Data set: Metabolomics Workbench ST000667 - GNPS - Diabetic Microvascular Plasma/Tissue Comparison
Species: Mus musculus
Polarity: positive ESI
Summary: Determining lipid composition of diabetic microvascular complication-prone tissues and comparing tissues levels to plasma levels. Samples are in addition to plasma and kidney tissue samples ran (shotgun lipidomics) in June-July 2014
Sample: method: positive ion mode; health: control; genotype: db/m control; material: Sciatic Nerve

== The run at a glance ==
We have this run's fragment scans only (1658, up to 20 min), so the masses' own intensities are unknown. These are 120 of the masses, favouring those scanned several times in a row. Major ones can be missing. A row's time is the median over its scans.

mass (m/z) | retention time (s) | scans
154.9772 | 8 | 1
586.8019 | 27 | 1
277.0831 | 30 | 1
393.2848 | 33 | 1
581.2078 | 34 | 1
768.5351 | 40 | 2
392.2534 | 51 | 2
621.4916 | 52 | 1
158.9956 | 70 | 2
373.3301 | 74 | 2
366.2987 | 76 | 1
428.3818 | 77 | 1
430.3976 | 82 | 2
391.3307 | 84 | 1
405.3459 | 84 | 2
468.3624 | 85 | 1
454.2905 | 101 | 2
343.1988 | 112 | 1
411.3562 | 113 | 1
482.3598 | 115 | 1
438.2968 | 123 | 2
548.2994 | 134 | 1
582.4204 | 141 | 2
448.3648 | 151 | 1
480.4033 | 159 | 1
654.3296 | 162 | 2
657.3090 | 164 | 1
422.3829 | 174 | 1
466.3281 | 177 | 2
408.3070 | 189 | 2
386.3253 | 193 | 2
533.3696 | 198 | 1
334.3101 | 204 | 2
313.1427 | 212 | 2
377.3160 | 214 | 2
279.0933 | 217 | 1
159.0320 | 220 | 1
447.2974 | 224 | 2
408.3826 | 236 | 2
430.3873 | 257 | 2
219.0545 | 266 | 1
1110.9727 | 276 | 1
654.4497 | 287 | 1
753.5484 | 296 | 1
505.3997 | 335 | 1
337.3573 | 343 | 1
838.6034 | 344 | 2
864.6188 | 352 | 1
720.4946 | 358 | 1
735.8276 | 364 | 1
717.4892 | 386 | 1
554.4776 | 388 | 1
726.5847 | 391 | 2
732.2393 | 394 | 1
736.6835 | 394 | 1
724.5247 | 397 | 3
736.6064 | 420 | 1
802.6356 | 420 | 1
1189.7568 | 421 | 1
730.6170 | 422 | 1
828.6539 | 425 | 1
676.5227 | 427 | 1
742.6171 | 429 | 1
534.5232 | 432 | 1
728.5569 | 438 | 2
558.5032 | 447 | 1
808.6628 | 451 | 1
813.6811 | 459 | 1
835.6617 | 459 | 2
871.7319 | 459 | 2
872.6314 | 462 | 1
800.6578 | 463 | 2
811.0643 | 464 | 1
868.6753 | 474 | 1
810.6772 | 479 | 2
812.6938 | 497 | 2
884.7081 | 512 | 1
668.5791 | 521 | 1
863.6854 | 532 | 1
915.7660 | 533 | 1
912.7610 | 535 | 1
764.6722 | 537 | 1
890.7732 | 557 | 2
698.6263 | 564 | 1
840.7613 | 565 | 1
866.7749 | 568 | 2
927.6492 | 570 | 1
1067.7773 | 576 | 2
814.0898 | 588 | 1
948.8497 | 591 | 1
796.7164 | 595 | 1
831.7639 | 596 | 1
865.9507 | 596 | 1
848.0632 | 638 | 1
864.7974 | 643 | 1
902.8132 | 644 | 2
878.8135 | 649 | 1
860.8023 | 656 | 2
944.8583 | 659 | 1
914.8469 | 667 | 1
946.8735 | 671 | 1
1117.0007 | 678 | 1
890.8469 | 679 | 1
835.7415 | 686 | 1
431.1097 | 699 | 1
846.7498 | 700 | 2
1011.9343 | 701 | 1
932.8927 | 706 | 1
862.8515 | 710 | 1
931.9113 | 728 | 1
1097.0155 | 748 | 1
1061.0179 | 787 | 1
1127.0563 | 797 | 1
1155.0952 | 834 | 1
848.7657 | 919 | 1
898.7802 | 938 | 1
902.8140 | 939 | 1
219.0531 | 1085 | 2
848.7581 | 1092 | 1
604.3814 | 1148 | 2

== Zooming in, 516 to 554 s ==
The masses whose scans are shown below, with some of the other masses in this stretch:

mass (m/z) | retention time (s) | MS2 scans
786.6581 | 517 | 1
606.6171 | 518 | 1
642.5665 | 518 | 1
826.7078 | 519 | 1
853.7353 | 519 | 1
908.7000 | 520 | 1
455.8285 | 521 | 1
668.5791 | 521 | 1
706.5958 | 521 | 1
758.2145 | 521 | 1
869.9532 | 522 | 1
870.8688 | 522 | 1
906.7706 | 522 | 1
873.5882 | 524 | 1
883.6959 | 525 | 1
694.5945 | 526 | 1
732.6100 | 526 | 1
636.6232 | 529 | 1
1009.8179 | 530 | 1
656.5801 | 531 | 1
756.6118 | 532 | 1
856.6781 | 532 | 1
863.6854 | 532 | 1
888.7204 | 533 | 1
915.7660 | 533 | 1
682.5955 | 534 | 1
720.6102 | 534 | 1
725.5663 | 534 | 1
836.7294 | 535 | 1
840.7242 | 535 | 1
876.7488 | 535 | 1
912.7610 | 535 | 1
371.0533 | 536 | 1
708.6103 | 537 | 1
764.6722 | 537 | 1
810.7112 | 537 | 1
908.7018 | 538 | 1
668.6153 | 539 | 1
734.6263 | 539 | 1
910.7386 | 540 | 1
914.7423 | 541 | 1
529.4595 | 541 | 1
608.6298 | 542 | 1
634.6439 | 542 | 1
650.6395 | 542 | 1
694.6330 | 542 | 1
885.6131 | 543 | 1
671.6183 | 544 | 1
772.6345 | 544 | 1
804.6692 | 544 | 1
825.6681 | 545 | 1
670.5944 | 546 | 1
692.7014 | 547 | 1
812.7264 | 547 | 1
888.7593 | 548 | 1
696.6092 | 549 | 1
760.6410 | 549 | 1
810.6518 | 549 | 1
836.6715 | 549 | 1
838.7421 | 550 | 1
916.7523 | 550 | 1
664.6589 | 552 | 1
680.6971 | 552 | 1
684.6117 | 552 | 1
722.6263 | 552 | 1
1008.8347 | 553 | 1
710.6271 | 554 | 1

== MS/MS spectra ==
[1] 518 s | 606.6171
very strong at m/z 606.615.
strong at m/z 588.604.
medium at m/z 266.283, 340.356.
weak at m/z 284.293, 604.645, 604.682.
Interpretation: Composition C40H80NO2+; not identified further. Class: Sphingolipids.
Peak formulas, by exact mass:
  606.615: precursor
  588.604: C40H78NO+ (H2O lost)
  340.356: C22H46NO+
  284.293: C18H38NO+
  266.283: C18H36N+

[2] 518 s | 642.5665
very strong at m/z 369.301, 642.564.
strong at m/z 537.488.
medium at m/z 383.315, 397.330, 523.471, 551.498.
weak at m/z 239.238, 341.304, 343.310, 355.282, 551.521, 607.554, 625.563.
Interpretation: C38H76NO6+; most likely C38H72O6 as [M+NH4]+. No structure assigned. Class: Glycerolipids.
Peak formulas, by exact mass:
  642.564: precursor
  537.488: C34H65O4+ (C4H11NO2 lost)
  523.471: C33H63O4+ (C5H13NO2 lost)
  397.330: C24H45O4+
  383.315: C23H43O4+
  369.301: C22H41O4+
  341.304: C21H41O3+

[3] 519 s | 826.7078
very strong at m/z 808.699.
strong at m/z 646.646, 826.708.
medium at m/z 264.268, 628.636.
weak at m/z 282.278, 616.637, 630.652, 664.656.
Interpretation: C49H96NO8+; most likely C49H95NO8 as [M+H]+. No structure assigned. Class: Sphingolipids.
Peak formulas, by exact mass:
  826.708: precursor
  808.699: C49H94NO7+ (H2O lost)
  664.656: C43H86NO3+ (C6H10O5 lost)
  646.646: C43H84NO2+ (C6H12O6 lost)
  628.636: C43H82NO+ (C6H14O7 lost)
  264.268: C18H34N+

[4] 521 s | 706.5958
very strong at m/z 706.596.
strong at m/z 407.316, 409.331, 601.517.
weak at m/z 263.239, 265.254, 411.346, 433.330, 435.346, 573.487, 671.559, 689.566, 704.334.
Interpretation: C43H80NO6+; most likely C43H76O6 as [M+NH4]+. No structure assigned. Class: Glycerolipids.
Peak formulas, by exact mass:
  706.596: precursor
  601.517: C39H69O4+ (C4H11NO2 lost)
  573.487: C37H65O4+ (C6H15NO2 lost)
  433.330: C27H45O4+
  409.331: C25H45O4+
  407.316: C25H43O4+
  263.239: C18H31O+

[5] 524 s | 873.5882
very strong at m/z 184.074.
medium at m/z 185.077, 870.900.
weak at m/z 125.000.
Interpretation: C46H86N2O11P+; most likely C46H82NO11P as [M+NH4]+. No structure assigned.
Peak formulas, by exact mass:
  184.074: C5H15NO4P+
  125.000: C2H6O4P+
Chance of each structure for C46H82NO11P [M+NH4]+:
  CCCCCCCCC=CCCCCCCCC(=O)OCC(COP(=O)([O-])OCC[N+](C)(C)C)OC(=O)CCCC=CCC1C2CC(OO2)C1C=CC(O)CCCCC: 11%
  CCC=CCC(O)C=CC1C2CC(OO2)C1CC=CCCCC(=O)OC(COC(=O)CCCCCCCCCCCCCCCCC)COP(=O)([O-])OCC[N+](C)(C)C: 5%
  not listed: 84%

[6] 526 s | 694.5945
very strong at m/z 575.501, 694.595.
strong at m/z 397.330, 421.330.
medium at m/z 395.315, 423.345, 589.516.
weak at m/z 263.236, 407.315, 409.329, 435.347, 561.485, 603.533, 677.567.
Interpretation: [M+NH4]+ of TG 39:2, C42H76O6 (rule-based lipid annotation).
Peak formulas, by exact mass:
  694.595: precursor
  603.533: C39H71O4+ (C3H9NO2 lost)
  589.516: C38H69O4+ (C4H11NO2 lost)
  575.501: C37H67O4+ (C5H13NO2 lost)
  561.485: C36H65O4+ (C6H15NO2 lost)
  423.345: C26H47O4+
  421.330: C26H45O4+
  409.329: C25H45O4+
  407.315: C25H43O4+
  397.330: C24H45O4+
  395.315: C24H43O4+
  263.236: C18H31O+

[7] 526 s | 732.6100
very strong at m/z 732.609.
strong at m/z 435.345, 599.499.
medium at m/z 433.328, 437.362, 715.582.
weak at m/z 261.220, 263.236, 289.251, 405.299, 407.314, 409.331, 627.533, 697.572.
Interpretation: [M+NH4]+ of TG 42:4, C45H78O6 (rule-based lipid annotation).
Peak formulas, by exact mass:
  732.609: precursor
  715.582: C45H79O6+ (NH3 lost)
  627.533: C41H71O4+ (C4H11NO2 lost)
  437.362: C27H49O4+
  435.345: C27H47O4+
  409.331: C25H45O4+
  407.314: C25H43O4+
  263.236: C18H31O+
  261.220: C18H29O+

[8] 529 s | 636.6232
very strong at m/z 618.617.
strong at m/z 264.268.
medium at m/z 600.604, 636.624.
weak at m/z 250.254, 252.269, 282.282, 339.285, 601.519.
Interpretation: The fragments point to ceramide: Cer 18:1;O2/23:0, C41H81NO3, [M+H]+. Double-bond positions are not determined.
Peak formulas, by exact mass:
  636.624: precursor
  618.617: C41H80NO2+ (H2O lost)
  600.604: C41H78NO+ (2 H2O lost)
  264.268: C18H34N+
  252.269: C17H34N+
  250.254: C17H32N+

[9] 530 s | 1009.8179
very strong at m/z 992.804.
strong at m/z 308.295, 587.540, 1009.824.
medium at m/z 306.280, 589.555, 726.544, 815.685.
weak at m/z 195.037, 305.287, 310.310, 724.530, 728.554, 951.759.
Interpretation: Tentative composition C59H114N2O8P+.
Peak formulas, by exact mass:
  1009.824: precursor
  992.804: C59H111NO8P+ (NH3 lost)
  726.544: C41H77NO7P+
  724.530: C41H75NO7P+
  310.310: C20H40NO+
  308.295: C20H38NO+
  306.280: C20H36NO+
Chance of each structure for C59H110NO8P [M+NH4]+:
  CCCCCC=CCC=CCCCCCCCC(=O)OC(COCCCCCCCCC=CCCCCCCCC)COP(=O)(O)OCCNC(=O)CCCCCCCC=CCCCCCCCC: 26%
  not listed: 74%

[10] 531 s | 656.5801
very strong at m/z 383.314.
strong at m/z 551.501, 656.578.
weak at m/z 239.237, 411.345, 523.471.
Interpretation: Level 3: TG 36:0 | C39H74O6 | [M+NH4]+. Sum composition; the individual chains are not resolved.
Peak formulas, by exact mass:
  656.578: precursor
  551.501: C35H67O4+ (C4H11NO2 lost)
  383.314: C23H43O4+
  239.237: C16H31O+

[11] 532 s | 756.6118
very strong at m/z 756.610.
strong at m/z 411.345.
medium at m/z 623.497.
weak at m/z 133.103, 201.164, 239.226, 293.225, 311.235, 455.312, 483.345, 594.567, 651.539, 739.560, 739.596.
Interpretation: Tentative composition C47H82NO6+.
Peak formulas, by exact mass:
  756.610: precursor
  483.345: C31H47O4+
  411.345: C25H47O4+
  311.235: C22H31O+
  293.225: C22H29+
  201.164: C15H21+

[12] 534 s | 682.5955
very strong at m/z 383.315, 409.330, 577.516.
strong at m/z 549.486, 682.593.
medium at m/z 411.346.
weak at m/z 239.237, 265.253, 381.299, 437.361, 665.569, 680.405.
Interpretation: Level 3: TG 38:1 | C41H76O6 | [M+NH4]+.
Peak formulas, by exact mass:
  682.593: precursor
  577.516: C37H69O4+ (C4H11NO2 lost)
  549.486: C35H65O4+ (C6H15NO2 lost)
  437.361: C27H49O4+
  411.346: C25H47O4+
  409.330: C25H45O4+
  383.315: C23H43O4+
  381.299: C23H41O4+
  265.253: C18H33O+

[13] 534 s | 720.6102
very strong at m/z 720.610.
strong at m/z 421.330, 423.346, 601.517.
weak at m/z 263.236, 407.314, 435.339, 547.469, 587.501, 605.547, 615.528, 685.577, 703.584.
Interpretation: C44H82NO6+; most likely C44H78O6 as [M+NH4]+. No structure assigned. Class: Glycerolipids.
Peak formulas, by exact mass:
  720.610: precursor
  703.584: C44H79O6+ (NH3 lost)
  601.517: C39H69O4+ (C5H13NO2 lost)
  587.501: C38H67O4+ (C6H15NO2 lost)
  423.346: C26H47O4+
  421.330: C26H45O4+
  407.314: C25H43O4+
  263.236: C18H31O+

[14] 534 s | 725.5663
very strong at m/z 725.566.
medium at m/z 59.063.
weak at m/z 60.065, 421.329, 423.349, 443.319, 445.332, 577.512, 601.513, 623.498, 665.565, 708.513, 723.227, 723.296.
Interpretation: Comes out with scan 13, and together they fit one molecule, C44H78O6, as [M+NH4]+ there and [M+Na]+ here. The ion is then C44H78NaO6+.

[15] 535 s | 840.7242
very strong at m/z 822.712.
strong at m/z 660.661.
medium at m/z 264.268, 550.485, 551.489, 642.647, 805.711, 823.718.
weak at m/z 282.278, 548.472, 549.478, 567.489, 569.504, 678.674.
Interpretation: Composition C50H98NO8+; not identified further.

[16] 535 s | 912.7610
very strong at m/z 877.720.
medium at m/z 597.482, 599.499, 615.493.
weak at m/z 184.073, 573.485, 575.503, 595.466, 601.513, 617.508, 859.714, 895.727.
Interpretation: Composition C57H102NO7+; not identified further.

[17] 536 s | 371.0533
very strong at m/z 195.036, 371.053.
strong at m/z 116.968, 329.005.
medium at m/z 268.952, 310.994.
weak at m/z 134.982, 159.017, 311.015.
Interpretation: Reads as metal adduct ion.

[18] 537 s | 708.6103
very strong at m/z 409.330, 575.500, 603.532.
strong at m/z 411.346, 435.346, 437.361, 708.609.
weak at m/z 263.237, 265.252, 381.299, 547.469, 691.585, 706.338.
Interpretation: [M+NH4]+ of TG 40:2, C43H78O6 (rule-based lipid annotation).
Peak formulas, by exact mass:
  708.609: precursor
  691.585: C43H79O6+ (NH3 lost)
  603.532: C39H71O4+ (C4H11NO2 lost)
  575.500: C37H67O4+ (C6H15NO2 lost)
  437.361: C27H49O4+
  435.346: C27H47O4+
  411.346: C25H47O4+
  409.330: C25H45O4+
  265.252: C18H33O+

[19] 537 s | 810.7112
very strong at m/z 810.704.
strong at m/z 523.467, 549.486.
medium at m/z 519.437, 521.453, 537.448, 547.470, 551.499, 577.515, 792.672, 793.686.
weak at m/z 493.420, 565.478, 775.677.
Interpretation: Neutral losses: NH3 to 793.686, H2O + NH3 to 775.677. Formula: undetermined. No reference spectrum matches.

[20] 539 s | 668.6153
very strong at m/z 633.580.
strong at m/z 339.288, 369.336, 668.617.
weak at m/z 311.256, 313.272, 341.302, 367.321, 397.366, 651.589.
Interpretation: DG 18:1_20:0, C41H78O5, [M+NH4]+; diacylglycerol by its class-specific fragments.
Peak formulas, by exact mass:
  668.617: precursor
  651.589: C41H79O5+ (NH3 lost)
  633.580: C41H77O4+ (H2O + NH3 lost)
  397.366: C25H49O3+
  369.336: C23H45O3+
  339.288: C21H39O3+

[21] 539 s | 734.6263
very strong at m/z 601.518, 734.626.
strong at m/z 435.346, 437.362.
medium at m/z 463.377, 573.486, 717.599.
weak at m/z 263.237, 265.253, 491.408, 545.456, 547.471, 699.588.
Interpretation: [M+NH4]+ of TG 42:3, C45H80O6 (rule-based lipid annotation).
Peak formulas, by exact mass:
  734.626: precursor
  717.599: C45H81O6+ (NH3 lost)
  601.518: C39H69O4+ (C6H15NO2 lost)
  573.486: C37H65O4+ (C8H19NO2 lost)
  547.471: C35H63O4+ (C10H21NO2 lost)
  463.377: C29H51O4+
  437.362: C27H49O4+
  435.346: C27H47O4+
  263.237: C18H31O+

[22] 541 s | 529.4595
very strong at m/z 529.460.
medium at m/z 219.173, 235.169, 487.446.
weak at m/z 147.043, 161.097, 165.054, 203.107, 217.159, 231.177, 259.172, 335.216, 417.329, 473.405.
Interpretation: Tentative composition C35H61O3+. A better scan would help confirm this.
Peak formulas, by exact mass:
  529.460: precursor
  235.169: C15H23O2+
  219.173: C15H23O+
  217.159: C15H21O+
  203.107: C13H15O2+
  165.054: C9H9O3+
  161.097: C11H13O+
Chance of each structure for C35H60O3 [M+H]+:
  CCCCCCCCCCCCCCCCCCOC(=O)C=Cc1cc(C(C)(C)C)c(O)c(C(C)(C)C)c1: 29%
  not listed: 71%

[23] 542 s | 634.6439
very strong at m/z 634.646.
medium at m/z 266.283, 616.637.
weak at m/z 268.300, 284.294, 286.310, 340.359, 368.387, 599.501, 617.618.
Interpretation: Composition C42H84NO2+; not identified further.
Peak formulas, by exact mass:
  634.646: precursor
  616.637: C42H82NO+ (H2O lost)
  368.387: C24H50NO+
  284.294: C18H38NO+
  268.300: C18H38N+
  266.283: C18H36N+

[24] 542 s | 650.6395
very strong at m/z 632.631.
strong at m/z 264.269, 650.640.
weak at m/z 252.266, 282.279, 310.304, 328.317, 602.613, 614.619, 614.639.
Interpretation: Level 3: Cer 18:1;O2/24:0 | C42H83NO3 | [M+H]+. Double-bond positions are not determined.
Peak formulas, by exact mass:
  650.640: precursor
  632.631: C42H82NO2+ (H2O lost)
  282.279: C18H36NO+
  264.269: C18H34N+

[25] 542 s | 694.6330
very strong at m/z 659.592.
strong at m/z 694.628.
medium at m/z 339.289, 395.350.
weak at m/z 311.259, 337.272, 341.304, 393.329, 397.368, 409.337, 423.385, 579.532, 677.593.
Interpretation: Lipid: DG 18:1_22:1 (C43H80O5, [M+NH4]+).
Peak formulas, by exact mass:
  694.628: precursor
  579.532: C37H71O4+ (C6H13NO lost)
  423.385: C27H51O3+
  397.368: C25H49O3+
  395.350: C25H47O3+
  339.289: C21H39O3+

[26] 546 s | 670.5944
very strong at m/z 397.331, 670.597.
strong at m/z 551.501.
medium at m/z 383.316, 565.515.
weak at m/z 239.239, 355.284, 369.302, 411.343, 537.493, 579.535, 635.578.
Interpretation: triacylglycerol; TG 37:0; C40H76O6; [M+NH4]+. Sum composition; the individual chains are not resolved.
Peak formulas, by exact mass:
  670.597: precursor
  551.501: C35H67O4+ (C5H13NO2 lost)
  397.331: C24H45O4+
  383.316: C23H43O4+
  369.302: C22H41O4+

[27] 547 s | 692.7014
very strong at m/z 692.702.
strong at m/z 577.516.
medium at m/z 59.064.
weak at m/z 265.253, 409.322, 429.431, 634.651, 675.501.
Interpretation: Reads as inorganic or metal-containing ion. A better scan would help confirm this.

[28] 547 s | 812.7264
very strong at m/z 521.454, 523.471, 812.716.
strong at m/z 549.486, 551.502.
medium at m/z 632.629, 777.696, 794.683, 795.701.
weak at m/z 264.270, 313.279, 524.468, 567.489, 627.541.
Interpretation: Tentative composition C49H98NO7+.

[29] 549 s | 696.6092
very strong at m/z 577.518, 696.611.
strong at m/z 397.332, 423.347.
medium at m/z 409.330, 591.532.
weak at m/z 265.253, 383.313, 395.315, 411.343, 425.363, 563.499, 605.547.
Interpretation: Lipid: TG 39:1 (C42H78O6, [M+NH4]+).
Peak formulas, by exact mass:
  696.611: precursor
  591.532: C38H71O4+ (C4H11NO2 lost)
  577.518: C37H69O4+ (C5H13NO2 lost)
  423.347: C26H47O4+
  409.330: C25H45O4+
  397.332: C24H45O4+
  395.315: C24H43O4+

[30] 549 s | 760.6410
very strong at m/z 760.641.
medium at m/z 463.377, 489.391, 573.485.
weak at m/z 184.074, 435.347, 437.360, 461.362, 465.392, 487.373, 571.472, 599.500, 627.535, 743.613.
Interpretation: Lipid: TG 44:4 (C47H82O6, [M+NH4]+). Sum composition; the individual chains are not resolved.
Peak formulas, by exact mass:
  760.641: precursor
  627.535: C41H71O4+ (C6H15NO2 lost)
  599.500: C39H67O4+ (C8H19NO2 lost)
  573.485: C37H65O4+ (C10H21NO2 lost)
  571.472: C37H63O4+ (C10H23NO2 lost)
  489.391: C31H53O4+
  465.392: C29H53O4+
  463.377: C29H51O4+
  461.362: C29H49O4+
  437.360: C27H49O4+
  435.347: C27H47O4+

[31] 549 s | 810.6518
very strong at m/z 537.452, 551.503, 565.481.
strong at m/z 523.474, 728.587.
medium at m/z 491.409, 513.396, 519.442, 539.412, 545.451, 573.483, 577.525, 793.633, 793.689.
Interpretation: Composition C51H88NO6+; not identified further. Class: Glycerolipids.
Peak formulas, by exact mass:
  793.633: C51H85O6+ (NH3 lost)
  728.587: C45H78NO6+ (C6H10 lost)
  577.525: C40H67NO+•
  565.481: C35H65O5+
  551.503: C35H67O4+
  539.412: C35H55O4+
  537.452: C33H61O5+
  523.474: C33H63O4+
  519.442: C33H59O4+
  513.396: C33H53O4+
  491.409: C31H55O4+

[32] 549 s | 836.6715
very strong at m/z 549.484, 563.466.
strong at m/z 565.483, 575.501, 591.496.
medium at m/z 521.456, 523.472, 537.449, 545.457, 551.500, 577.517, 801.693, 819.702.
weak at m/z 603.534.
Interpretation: Tentative composition C53H90NO6+.
Peak formulas, by exact mass:
  603.534: C39H71O4+
  591.496: C37H67O5+
  577.517: C37H69O4+
  575.501: C37H67O4+
  565.483: C35H65O5+
  563.466: C35H63O5+
  551.500: C35H67O4+
  545.457: C35H61O4+
  537.449: C33H61O5+
  523.472: C33H63O4+
  521.456: C33H61O4+

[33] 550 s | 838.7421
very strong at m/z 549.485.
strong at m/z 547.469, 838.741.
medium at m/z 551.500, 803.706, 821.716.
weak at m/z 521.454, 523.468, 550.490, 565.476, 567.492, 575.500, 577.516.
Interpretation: Neutral losses: NH3 to 821.716, H2O + NH3 to 803.706. Formula: undetermined. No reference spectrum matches.

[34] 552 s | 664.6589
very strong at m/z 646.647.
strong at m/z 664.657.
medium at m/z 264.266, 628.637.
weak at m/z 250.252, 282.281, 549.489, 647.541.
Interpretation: C43H86NO3+; most likely C43H85NO3 as [M+H]+. No structure assigned. Class: Sphingolipids.
Peak formulas, by exact mass:
  664.657: precursor
  646.647: C43H84NO2+ (H2O lost)
  628.637: C43H82NO+ (2 H2O lost)
  282.281: C18H36NO+
  250.252: C17H32N+

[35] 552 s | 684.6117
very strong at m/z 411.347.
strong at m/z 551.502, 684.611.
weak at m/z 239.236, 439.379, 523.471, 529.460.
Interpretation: Lipid: TG 38:0 (C41H78O6, [M+NH4]+). Sum composition; the individual chains are not resolved.
Peak formulas, by exact mass:
  684.611: precursor
  551.502: C35H67O4+ (C6H15NO2 lost)
  411.347: C25H47O4+

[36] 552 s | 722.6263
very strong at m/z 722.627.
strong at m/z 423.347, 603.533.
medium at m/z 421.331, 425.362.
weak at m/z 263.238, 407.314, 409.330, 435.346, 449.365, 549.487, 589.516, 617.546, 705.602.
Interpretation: [M+NH4]+ of TG 41:2, C44H80O6 (rule-based lipid annotation).
Peak formulas, by exact mass:
  722.627: precursor
  617.546: C40H73O4+ (C4H11NO2 lost)
  603.533: C39H71O4+ (C5H13NO2 lost)
  589.516: C38H69O4+ (C6H15NO2 lost)
  549.487: C35H65O4+ (C9H19NO2 lost)
  435.346: C27H47O4+
  425.362: C26H49O4+
  423.347: C26H47O4+
  421.331: C26H45O4+
  409.330: C25H45O4+
  407.314: C25H43O4+

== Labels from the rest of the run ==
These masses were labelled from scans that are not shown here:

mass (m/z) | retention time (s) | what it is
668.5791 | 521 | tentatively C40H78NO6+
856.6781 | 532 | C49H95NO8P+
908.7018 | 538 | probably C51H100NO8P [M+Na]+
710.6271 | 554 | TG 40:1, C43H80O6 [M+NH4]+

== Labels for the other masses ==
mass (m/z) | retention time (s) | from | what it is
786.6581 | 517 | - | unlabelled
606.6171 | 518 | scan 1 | C40H80NO2+
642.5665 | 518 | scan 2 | probably C38H72O6 [M+NH4]+
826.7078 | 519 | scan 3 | probably C49H95NO8 [M+H]+
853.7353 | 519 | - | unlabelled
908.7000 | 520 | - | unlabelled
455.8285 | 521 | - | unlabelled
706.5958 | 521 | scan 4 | probably C43H76O6 [M+NH4]+
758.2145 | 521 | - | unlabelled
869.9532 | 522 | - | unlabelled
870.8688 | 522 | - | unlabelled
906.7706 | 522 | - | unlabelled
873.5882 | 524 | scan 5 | probably C46H82NO11P [M+NH4]+
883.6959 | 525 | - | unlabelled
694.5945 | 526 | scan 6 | TG 39:2, C42H76O6 [M+NH4]+
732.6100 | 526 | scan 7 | TG 42:4, C45H78O6 [M+NH4]+
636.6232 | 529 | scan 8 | Cer 18:1;O2/23:0, C41H81NO3 [M+H]+
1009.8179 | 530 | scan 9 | tentatively C59H114N2O8P+
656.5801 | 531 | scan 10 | TG 36:0, C39H74O6 [M+NH4]+
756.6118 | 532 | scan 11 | tentatively C47H82NO6+
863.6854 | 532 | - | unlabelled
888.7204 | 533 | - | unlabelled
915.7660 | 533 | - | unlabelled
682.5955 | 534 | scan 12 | TG 38:1, C41H76O6 [M+NH4]+
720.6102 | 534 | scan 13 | probably C44H78O6 [M+NH4]+
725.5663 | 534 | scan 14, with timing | probably [M+Na]+ of the molecule that gives 720.6102 (C44H78O6)
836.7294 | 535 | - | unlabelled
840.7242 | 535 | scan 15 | probably C50H98NO8+
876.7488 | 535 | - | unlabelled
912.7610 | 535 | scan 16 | probably C57H102NO7+
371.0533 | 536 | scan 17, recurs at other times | probably a metal adduct ion (perhaps background, or a peak's tail)
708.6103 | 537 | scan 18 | TG 40:2, C43H78O6 [M+NH4]+
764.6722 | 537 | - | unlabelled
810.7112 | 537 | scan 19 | unlabelled
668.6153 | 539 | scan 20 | DG 18:1_20:0, C41H78O5 [M+NH4]+
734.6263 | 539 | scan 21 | TG 42:3, C45H80O6 [M+NH4]+
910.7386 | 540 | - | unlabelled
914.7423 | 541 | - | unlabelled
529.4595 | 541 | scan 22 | tentatively C35H61O3+
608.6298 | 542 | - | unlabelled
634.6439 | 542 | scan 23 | C42H84NO2+
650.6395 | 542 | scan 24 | Cer 18:1;O2/24:0, C42H83NO3 [M+H]+
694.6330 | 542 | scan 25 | DG 18:1_22:1, C43H80O5 [M+NH4]+
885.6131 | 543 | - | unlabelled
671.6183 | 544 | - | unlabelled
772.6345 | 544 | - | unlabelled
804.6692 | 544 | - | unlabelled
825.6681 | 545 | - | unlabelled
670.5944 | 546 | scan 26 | TG 37:0, C40H76O6 [M+NH4]+
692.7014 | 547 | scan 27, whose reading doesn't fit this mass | unlabelled
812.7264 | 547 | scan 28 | tentatively C49H98NO7+
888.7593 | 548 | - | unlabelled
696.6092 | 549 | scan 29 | TG 39:1, C42H78O6 [M+NH4]+
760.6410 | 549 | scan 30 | TG 44:4, C47H82O6 [M+NH4]+
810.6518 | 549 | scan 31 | C51H88NO6+
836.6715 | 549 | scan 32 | tentatively C53H90NO6+
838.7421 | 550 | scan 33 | unlabelled
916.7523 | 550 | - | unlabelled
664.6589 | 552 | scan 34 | probably C43H85NO3 [M+H]+
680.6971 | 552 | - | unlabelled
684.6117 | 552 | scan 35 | TG 38:0, C41H78O6 [M+NH4]+
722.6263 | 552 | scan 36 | TG 41:2, C44H80O6 [M+NH4]+
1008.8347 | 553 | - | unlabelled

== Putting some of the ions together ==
- At 534 s, 2 masses probably come from one molecule, C44H78O6: 720.6102 [M+NH4]+ and 725.5663 [M+Na]+.